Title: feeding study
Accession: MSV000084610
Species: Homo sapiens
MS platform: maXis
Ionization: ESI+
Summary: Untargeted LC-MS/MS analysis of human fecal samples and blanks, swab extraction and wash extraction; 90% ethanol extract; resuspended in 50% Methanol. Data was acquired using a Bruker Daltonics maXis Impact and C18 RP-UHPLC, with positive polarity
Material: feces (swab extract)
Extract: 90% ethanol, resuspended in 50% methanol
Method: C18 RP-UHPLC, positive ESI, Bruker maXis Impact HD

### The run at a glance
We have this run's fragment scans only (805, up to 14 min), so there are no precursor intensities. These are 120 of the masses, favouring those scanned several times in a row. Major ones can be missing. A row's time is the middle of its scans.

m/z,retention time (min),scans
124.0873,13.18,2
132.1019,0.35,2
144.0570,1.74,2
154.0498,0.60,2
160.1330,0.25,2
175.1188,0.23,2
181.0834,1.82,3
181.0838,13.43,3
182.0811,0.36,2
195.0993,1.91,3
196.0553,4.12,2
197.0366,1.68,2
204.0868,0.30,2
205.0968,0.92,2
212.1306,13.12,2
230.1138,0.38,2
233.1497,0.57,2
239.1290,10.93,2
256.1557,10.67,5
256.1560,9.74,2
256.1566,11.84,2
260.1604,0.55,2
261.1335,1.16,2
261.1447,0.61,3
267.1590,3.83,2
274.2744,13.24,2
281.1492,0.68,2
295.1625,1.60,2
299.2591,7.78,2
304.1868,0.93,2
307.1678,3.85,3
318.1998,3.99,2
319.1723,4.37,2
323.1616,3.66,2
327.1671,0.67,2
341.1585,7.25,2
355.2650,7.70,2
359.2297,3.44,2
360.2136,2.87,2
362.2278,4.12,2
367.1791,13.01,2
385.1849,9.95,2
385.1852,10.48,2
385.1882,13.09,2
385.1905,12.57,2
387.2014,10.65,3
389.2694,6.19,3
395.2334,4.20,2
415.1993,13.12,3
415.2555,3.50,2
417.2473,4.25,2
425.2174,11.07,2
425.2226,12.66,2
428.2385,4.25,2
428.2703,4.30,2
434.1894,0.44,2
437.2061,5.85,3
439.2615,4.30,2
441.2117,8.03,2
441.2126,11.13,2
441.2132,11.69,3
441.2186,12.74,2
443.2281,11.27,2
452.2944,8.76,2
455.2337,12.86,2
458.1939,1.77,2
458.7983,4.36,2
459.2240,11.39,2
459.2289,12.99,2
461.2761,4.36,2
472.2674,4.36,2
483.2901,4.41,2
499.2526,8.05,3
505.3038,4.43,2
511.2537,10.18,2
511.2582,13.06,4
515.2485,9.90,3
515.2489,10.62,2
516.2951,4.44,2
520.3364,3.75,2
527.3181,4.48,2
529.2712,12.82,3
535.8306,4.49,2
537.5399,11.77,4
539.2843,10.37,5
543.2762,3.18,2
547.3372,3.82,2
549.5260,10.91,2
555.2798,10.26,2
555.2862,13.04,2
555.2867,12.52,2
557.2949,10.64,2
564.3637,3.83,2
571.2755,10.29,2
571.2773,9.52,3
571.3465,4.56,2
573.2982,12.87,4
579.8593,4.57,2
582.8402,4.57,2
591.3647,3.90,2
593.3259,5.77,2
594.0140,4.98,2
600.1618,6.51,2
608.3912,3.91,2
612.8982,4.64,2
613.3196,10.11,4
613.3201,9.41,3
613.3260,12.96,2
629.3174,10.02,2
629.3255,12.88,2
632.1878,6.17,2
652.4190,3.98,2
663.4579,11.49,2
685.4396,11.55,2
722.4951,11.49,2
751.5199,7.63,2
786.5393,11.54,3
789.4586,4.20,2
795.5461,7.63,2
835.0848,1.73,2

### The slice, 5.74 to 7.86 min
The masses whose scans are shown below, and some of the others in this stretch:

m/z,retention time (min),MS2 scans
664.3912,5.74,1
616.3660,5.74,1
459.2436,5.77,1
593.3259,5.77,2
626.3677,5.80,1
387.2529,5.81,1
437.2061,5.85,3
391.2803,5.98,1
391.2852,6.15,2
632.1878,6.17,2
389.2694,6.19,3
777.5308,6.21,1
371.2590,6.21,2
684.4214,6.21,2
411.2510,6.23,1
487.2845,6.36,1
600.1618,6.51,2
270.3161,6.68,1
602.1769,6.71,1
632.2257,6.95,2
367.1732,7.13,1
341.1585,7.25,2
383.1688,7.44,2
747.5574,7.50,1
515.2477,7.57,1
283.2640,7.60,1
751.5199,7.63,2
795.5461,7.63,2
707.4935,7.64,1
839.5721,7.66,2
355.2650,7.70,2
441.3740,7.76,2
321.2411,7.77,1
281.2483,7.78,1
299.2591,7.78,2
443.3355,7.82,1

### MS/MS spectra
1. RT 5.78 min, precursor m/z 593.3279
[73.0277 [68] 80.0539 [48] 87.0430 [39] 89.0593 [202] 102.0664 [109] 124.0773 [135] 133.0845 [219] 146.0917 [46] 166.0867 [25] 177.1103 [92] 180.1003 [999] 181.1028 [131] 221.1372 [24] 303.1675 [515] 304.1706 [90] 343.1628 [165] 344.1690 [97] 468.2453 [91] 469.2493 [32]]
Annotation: Tentatively Urobilinogen, CCC1=C(C)C(Cc2[nH]c(Cc3[nH]c(CC4NC(=O)C(C)=C4CC)c(C)c3CCC(=O)O)c(CCC(=O)O)c2C)NC1=O (C33H44N4O6, [M+H]+). Class: Tetrapyrroles and derivatives.
Peaks:
- 468.2453 C26H34N3O5+
- 303.1675 C12H23N4O5+
- 146.0917 C5H12N3O2+
- 124.0773 C7H10NO+
- 102.0664 C3H8N3O+
- 73.0277 C3H5O2+
Possible structures for C33H44N4O6 [M+H]+ (probability):
- Urobilinogen, CCC1=C(C)C(Cc2[nH]c(Cc3[nH]c(CC4NC(=O)C(C)=C4CC)c(C)c3CCC(=O)O)c(CCC(=O)O)c2C)NC1=O (0.59)
- CCC1=C(C)C(Cc2[nH]c(Cc3[nH]c(CC4NC(=O)C(CC)=C4C)c(C)c3CCC(=O)O)c(CCC(=O)O)c2C)NC1=O (0.08)
- something else (0.33)

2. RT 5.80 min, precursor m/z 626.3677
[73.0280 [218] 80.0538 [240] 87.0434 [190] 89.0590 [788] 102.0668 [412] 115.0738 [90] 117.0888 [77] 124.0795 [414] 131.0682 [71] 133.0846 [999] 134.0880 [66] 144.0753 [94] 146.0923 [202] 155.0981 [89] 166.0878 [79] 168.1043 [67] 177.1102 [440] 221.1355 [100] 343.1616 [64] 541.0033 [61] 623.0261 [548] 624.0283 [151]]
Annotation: Small ions: 144.0753 C5H10N3O2+, 89.0590 C4H9O2+, 87.0434 C4H7O2+, 73.0280 C3H5O2+. Formula: undetermined. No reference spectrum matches.

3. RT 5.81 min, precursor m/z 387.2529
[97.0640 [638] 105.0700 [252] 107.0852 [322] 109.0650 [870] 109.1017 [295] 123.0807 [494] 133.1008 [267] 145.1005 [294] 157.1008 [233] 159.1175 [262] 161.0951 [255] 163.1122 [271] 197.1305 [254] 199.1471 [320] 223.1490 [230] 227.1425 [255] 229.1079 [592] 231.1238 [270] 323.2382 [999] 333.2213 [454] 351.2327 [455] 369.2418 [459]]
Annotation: Ion C24H35O4+, likely [M+H]+ of C24H34O4; structure open.
Peaks:
- 369.2418 C24H33O3+
- 351.2327 C24H31O2+
- 333.2213 C24H29O+
- 323.2382 C23H31O+
- 227.1425 C16H19O+
- 223.1490 C17H19+
- 199.1471 C15H19+
- 163.1122 C11H15O+
- 161.0951 C11H13O+
- 159.1175 C12H15+
- 157.1008 C12H13+
- 145.1005 C11H13+
- 133.1008 C10H13+
- 123.0807 C8H11O+
- 109.1017 C8H13+
- 109.0650 C7H9O+
- 107.0852 C8H11+
- 105.0700 C8H9+
- 97.0640 C6H9O+
Possible structures for C24H34O4 [M+H]+ (probability):
- 3,12-Dioxochol-4-en-24-oic Acid, CC(CCC(=O)O)C1CCC2C3CCC4=CC(=O)CCC4(C)C3CC(=O)C12C (0.39)
- something else (0.61)

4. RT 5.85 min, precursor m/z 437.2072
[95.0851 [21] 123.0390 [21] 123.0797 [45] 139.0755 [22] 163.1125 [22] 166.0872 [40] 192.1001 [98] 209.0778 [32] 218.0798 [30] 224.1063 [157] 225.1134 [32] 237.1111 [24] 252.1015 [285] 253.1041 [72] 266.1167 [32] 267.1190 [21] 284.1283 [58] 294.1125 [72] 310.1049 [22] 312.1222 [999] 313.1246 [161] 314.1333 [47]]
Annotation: Ranked ion formulas (unconfirmed): C25H29N2O5+ 0.43. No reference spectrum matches.

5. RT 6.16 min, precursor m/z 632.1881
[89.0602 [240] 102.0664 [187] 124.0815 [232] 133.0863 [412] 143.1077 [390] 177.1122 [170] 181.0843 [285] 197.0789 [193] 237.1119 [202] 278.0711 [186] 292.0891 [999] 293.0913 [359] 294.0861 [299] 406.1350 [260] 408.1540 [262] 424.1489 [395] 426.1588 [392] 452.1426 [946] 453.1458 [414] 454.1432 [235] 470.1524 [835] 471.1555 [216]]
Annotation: Small ions: 89.0602 C4H9O2+. Formula: undetermined. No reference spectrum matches.

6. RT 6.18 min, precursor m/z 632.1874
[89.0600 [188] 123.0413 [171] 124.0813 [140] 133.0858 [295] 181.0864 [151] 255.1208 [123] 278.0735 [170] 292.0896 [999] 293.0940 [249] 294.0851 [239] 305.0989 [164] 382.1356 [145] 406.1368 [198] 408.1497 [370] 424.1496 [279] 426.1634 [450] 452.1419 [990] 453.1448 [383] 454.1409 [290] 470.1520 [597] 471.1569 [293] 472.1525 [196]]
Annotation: Small ions: 89.0600 C4H9O2+. Formula: undetermined. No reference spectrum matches.

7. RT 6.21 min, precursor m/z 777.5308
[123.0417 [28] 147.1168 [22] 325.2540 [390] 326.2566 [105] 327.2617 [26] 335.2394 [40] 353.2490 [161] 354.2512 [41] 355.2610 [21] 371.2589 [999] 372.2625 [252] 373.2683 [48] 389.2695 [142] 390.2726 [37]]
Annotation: Ion formula C48H73O8+; adduct and structure open.
Peaks:
- 389.2695 C24H37O4+
- 371.2589 C24H35O3+
- 353.2490 C24H33O2+
- 325.2540 C23H33O+

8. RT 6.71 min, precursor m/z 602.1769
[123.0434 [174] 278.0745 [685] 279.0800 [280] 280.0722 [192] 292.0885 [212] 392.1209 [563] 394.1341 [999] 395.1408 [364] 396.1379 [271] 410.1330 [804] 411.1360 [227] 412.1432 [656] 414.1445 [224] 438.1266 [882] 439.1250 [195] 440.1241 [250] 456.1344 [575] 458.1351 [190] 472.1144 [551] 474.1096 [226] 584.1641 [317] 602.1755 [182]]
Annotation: Mass differences fit H2O to 584.1641, C6H10O5 to 440.1241. Ranked ion formulas (unconfirmed): C31H28N3O10+ 0.13. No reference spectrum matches.

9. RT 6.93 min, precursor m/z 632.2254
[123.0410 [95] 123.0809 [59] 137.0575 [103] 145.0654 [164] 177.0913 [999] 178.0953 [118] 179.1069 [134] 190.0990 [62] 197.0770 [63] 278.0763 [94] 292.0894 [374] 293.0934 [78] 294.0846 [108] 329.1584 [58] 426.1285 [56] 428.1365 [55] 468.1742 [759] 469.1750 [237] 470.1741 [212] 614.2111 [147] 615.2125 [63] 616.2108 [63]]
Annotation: Mass differences fit H2O to 614.2111, C6H10O5 to 470.1741. Ranked ion formulas (unconfirmed): C33H34N3O10+ 0.14. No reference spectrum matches.

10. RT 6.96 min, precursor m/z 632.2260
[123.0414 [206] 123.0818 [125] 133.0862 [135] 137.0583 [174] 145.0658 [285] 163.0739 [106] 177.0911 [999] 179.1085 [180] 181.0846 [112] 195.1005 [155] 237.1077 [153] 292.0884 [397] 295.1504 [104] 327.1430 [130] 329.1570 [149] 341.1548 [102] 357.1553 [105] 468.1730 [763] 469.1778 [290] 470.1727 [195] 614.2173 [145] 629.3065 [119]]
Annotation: Mass differences fit H2O to 614.2173, C6H10O5 to 470.1727. Small ions: 123.0818 C8H11O+. Ranked ion formulas (unconfirmed): C33H34N3O10+ 0.14. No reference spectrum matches.

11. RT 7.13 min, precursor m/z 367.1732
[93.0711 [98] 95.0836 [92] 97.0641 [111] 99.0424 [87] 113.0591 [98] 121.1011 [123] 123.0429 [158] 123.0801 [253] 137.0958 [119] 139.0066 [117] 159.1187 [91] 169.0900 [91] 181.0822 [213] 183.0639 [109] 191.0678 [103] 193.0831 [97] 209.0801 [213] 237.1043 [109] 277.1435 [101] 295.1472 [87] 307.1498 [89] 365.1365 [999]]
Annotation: Tentative composition C17H28NaO7+. This spectrum alone may not be enough to confirm it.
Peaks:
- 307.1498 C15H24NaO5+
- 193.0831 C9H14NaO3+
- 191.0678 C9H12NaO3+
- 181.0822 C8H14NaO3+
- 137.0958 C9H13O+
- 123.0801 C8H11O+
- 121.1011 C9H13+
- 113.0591 C6H9O2+
- 99.0424 C3H8NaO2+
- 97.0641 C6H9O+
- 93.0711 C7H9+

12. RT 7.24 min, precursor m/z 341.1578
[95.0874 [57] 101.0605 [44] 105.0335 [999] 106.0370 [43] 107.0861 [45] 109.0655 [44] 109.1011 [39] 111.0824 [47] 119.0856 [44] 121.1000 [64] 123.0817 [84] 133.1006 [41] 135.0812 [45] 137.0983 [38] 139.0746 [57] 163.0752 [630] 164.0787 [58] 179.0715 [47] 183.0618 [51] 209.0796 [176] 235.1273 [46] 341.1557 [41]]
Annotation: Tentative composition C15H26NaO7+. This spectrum alone may not be enough to confirm it.
Peaks:
- 341.1557 precursor
- 209.0796 C9H14NaO4+
- 183.0618 C7H12NaO4+
- 179.0715 C10H11O3+
- 163.0752 C10H11O2+
- 135.0812 C9H11O+
- 133.1006 C10H13+
- 123.0817 C8H11O+
- 119.0856 C9H11+
- 109.0655 C7H9O+
- 107.0861 C8H11+
- 105.0335 C7H5O+
- 101.0605 C5H9O2+

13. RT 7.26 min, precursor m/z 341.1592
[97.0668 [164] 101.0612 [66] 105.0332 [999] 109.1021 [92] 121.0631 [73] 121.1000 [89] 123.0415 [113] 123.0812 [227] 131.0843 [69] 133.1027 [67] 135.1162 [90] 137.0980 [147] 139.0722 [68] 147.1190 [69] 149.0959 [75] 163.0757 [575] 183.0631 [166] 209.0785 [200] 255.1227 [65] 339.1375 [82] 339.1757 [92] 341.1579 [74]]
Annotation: Small ions: 109.1021 C8H13+, 101.0612 C5H9O2+. Formula: undetermined. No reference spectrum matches.

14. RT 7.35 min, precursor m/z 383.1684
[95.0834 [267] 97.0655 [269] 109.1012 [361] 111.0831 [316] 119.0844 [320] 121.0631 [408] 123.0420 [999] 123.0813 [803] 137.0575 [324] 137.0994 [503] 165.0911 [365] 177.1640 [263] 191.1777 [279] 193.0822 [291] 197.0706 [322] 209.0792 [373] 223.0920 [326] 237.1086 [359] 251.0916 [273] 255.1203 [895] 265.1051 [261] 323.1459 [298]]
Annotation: Tentative composition C19H27O8+. A better scan would help confirm this.

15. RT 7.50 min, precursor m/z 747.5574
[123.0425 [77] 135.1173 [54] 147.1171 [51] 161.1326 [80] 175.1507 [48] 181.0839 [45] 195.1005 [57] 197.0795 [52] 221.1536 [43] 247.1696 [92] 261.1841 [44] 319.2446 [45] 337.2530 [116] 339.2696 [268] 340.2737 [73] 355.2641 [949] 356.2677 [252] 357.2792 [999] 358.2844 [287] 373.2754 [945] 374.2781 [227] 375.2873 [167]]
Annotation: Tentatively CC(CCC(=O)O)C1CCC2C3C(O)CC4CC(OC(=O)CCC(C)C5CCC6C7C(O)CC8CC(O)CCC8(C)C7CC(O)C56C)CCC4(C)C3CCC12C or a related isomer (C48H78O8, [M+H-2H2O]+). Class: Steroids and steroid derivatives.
Peaks:
- 375.2873 C24H39O3+
- 373.2754 C24H37O3+
- 357.2792 C24H37O2+
- 355.2641 C24H35O2+
- 339.2696 C24H35O+
- 337.2530 C24H33O+
- 319.2446 C24H31+
- 261.1841 C17H25O2+
- 247.1696 C16H23O2+
- 221.1536 C14H21O2+
- 197.0795 C10H13O4+
- 195.1005 C11H15O3+
- 161.1326 C12H17+
- 147.1171 C11H15+
- 135.1173 C10H15+

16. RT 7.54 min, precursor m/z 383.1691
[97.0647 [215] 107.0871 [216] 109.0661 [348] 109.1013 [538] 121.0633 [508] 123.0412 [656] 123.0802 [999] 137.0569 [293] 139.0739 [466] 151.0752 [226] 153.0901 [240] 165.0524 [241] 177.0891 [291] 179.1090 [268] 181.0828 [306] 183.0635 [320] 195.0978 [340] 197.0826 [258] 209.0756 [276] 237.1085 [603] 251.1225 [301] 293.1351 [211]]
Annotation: Tentative composition C19H27O8+. A better scan would help confirm this.

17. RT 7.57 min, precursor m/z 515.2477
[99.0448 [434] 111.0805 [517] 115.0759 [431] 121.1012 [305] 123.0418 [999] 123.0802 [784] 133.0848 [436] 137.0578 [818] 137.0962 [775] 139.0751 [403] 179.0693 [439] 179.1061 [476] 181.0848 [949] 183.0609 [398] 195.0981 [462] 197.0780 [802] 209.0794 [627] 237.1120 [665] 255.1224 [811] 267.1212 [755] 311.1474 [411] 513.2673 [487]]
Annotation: Tentative composition C21H35N6O9+. This spectrum alone may not be enough to confirm it.
Peaks:
- 179.1061 C11H15O2+
- 139.0751 C8H11O2+
- 137.0962 C9H13O+
- 123.0802 C8H11O+
- 121.1012 C9H13+
- 115.0759 C6H11O2+
- 111.0805 C7H11O+
- 99.0448 C5H7O2+

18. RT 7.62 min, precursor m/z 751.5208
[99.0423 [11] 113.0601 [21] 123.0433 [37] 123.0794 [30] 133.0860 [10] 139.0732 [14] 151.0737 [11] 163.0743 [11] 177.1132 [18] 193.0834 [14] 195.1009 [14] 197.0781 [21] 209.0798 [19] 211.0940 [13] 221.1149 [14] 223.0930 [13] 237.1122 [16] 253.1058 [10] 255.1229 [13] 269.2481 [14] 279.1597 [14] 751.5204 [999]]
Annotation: Tentative composition C37H76NaO13+. Another ion of the same compound would help confirm this.
Peaks:
- 751.5204 precursor
- 279.1597 C16H23O4+
- 269.2481 C17H33O2+
- 177.1132 C8H17O4+
- 139.0732 C6H12NaO2+
- 133.0860 C6H13O3+
- 123.0433 C7H7O2+
- 113.0601 C6H9O2+
- 99.0423 C3H8NaO2+

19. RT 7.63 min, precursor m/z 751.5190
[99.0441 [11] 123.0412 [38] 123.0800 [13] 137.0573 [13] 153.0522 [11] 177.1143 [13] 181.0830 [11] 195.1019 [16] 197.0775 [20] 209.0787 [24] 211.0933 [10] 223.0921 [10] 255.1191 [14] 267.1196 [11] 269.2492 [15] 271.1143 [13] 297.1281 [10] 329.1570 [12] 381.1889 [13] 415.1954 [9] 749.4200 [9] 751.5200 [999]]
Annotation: Tentative composition C37H76NaO13+. Another ion of the same compound would help confirm this.
Peaks:
- 751.5200 precursor
- 269.2492 C17H33O2+
- 195.1019 C11H15O3+
- 123.0800 C8H11O+
- 99.0441 C5H7O2+

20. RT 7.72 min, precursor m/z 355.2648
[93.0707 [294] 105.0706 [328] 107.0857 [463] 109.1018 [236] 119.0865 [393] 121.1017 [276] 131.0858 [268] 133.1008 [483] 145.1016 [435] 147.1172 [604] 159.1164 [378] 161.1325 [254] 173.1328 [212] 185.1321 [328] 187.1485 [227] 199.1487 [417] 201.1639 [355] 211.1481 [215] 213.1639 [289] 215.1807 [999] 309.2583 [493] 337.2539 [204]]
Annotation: Ion formula C24H35O2+; adduct and structure open. Class: Steroids and steroid derivatives.
Peaks:
- 337.2539 C24H33O+
- 309.2583 C23H33+
- 215.1807 C16H23+
- 213.1639 C16H21+
- 211.1481 C16H19+
- 201.1639 C15H21+
- 199.1487 C15H19+
- 187.1485 C14H19+
- 185.1321 C14H17+
- 173.1328 C13H17+
- 161.1325 C12H17+
- 159.1164 C12H15+
- 147.1172 C11H15+
- 145.1016 C11H13+
- 133.1008 C10H13+
- 131.0858 C10H11+
- 121.1017 C9H13+
- 119.0865 C9H11+
- 109.1018 C8H13+
- 107.0857 C8H11+
- 105.0706 C8H9+
- 93.0707 C7H9+

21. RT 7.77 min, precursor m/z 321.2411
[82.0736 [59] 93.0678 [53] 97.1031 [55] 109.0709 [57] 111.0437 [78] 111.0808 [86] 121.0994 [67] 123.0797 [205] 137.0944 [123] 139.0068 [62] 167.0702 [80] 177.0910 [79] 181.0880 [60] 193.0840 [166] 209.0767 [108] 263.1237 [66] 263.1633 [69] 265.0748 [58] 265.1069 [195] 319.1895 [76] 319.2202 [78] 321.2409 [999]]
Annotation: Tentative composition C20H33O3+. A better scan would help confirm this.

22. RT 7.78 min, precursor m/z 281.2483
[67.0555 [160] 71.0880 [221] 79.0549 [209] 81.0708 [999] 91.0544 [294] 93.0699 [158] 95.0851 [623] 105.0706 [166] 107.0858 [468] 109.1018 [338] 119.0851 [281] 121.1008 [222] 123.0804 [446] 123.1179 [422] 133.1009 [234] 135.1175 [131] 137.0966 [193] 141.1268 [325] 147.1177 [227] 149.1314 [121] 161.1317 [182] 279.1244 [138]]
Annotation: Ion formula C18H33O2+; adduct and structure open.
Peaks:
- 149.1314 C11H17+
- 147.1177 C11H15+
- 141.1268 C9H17O+
- 137.0966 C9H13O+
- 135.1175 C10H15+
- 133.1009 C10H13+
- 123.1179 C9H15+
- 123.0804 C8H11O+
- 121.1008 C9H13+
- 119.0851 C9H11+
- 109.1018 C8H13+
- 107.0858 C8H11+
- 105.0706 C8H9+
- 95.0851 C7H11+
- 93.0699 C7H9+
- 91.0544 C7H7+
- 81.0708 C6H9+
- 79.0549 C6H7+
- 67.0555 C5H7+

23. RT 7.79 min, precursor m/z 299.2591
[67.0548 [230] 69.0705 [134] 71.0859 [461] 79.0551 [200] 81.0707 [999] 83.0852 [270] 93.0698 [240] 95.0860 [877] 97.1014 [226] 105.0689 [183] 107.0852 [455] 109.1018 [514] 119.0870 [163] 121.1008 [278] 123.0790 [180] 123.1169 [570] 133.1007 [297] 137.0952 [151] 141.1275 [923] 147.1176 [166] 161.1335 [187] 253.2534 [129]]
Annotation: Tentatively 10-Oxooctadecanoic acid, CCCCCCCCC(=O)CCCCCCCCC(=O)O (C18H34O3, [M+H]+). Class: Fatty Acyls.
Peaks:
- 253.2534 C17H33O+
- 161.1335 C12H17+
- 147.1176 C11H15+
- 141.1275 C9H17O+
- 137.0952 C9H13O+
- 133.1007 C10H13+
- 123.1169 C9H15+
- 123.0790 C8H11O+
- 121.1008 C9H13+
- 119.0870 C9H11+
- 109.1018 C8H13+
- 107.0852 C8H11+
- 105.0689 C8H9+
- 97.1014 C7H13+
- 95.0860 C7H11+
- 93.0698 C7H9+
- 83.0852 C6H11+
- 81.0707 C6H9+
- 79.0551 C6H7+
- 71.0859 C5H11+
- 69.0705 C5H9+
- 67.0548 C5H7+
Possible structures for C18H34O3 [M+H]+ (probability):
- 10-Oxooctadecanoic acid, CCCCCCCCC(=O)CCCCCCCCC(=O)O (0.65)
- something else (0.35)

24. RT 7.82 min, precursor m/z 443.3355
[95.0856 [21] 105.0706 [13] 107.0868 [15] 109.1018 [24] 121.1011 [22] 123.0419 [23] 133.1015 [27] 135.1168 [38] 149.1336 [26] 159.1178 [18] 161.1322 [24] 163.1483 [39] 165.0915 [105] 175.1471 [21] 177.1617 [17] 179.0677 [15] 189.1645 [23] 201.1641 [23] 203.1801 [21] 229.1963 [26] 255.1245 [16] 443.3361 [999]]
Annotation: Small ions: 163.1483 C12H19+, 159.1178 C12H15+, 149.1336 C11H17+, 133.1015 C10H13+, 109.1018 C8H13+, 107.0868 C8H11+, 105.0706 C8H9+, 95.0856 C7H11+. Formula: undetermined. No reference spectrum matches.

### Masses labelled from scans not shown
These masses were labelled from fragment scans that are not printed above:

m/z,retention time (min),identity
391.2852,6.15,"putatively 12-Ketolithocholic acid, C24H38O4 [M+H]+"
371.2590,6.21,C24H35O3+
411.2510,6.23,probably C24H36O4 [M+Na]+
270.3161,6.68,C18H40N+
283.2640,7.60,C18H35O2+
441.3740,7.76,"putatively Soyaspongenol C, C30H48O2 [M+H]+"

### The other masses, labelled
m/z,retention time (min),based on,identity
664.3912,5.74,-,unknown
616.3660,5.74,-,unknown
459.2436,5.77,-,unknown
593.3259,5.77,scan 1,"tentatively Urobilinogen, C33H44N4O6 [M+H]+"
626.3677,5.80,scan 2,unknown
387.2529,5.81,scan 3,probably C24H34O4 [M+H]+
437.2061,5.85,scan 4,unknown
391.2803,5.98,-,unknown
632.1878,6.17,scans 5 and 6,unknown
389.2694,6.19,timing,probably [M+H]+ of the molecule that gives 411.2510 (C24H36O4)
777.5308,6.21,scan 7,C48H73O8+
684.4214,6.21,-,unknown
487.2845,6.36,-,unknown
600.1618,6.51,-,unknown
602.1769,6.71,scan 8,unknown
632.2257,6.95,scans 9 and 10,unknown
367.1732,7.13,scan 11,tentatively C17H28NaO7+
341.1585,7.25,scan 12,tentatively C15H26NaO7+
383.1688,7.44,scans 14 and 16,tentatively C19H27O8+
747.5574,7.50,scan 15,"tentatively CC(CCC(=O)O)C1CCC2C3C(O)CC4CC(OC(=O)CCC(C)C5CCC6C7C(O)CC8CC(O)CCC8(C)C7CC(O)C56C)CCC4(C)C3CCC12C or an isomer, C48H78O8 [M+H-2H2O]+"
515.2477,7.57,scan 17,tentatively C21H35N6O9+
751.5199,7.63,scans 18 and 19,tentatively C37H76NaO13+
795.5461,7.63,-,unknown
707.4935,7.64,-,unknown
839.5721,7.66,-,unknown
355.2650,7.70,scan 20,C24H35O2+
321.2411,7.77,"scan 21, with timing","tentatively C20H33O3+, though it may just be [M+Na]+ of the molecule that gives 299.2591 (tentatively 10-Oxooctadecanoic acid)"
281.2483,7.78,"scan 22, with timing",probably [M+H-H2O]+ of the molecule that gives 299.2591 (tentatively 10-Oxooctadecanoic acid)
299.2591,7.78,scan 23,"tentatively 10-Oxooctadecanoic acid, C18H34O3 [M+H]+"
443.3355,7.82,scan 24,unknown

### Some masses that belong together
- At 6.23 min, 2 masses probably come from one molecule, C24H36O4: 411.2510 [M+Na]+ and 389.2694 [M+H]+.
- At 7.78 min, 2 masses probably come from one molecule, tentatively 10-Oxooctadecanoic acid (C18H34O3): 299.2591 [M+H]+ and 281.2483 [M+H-H2O]+.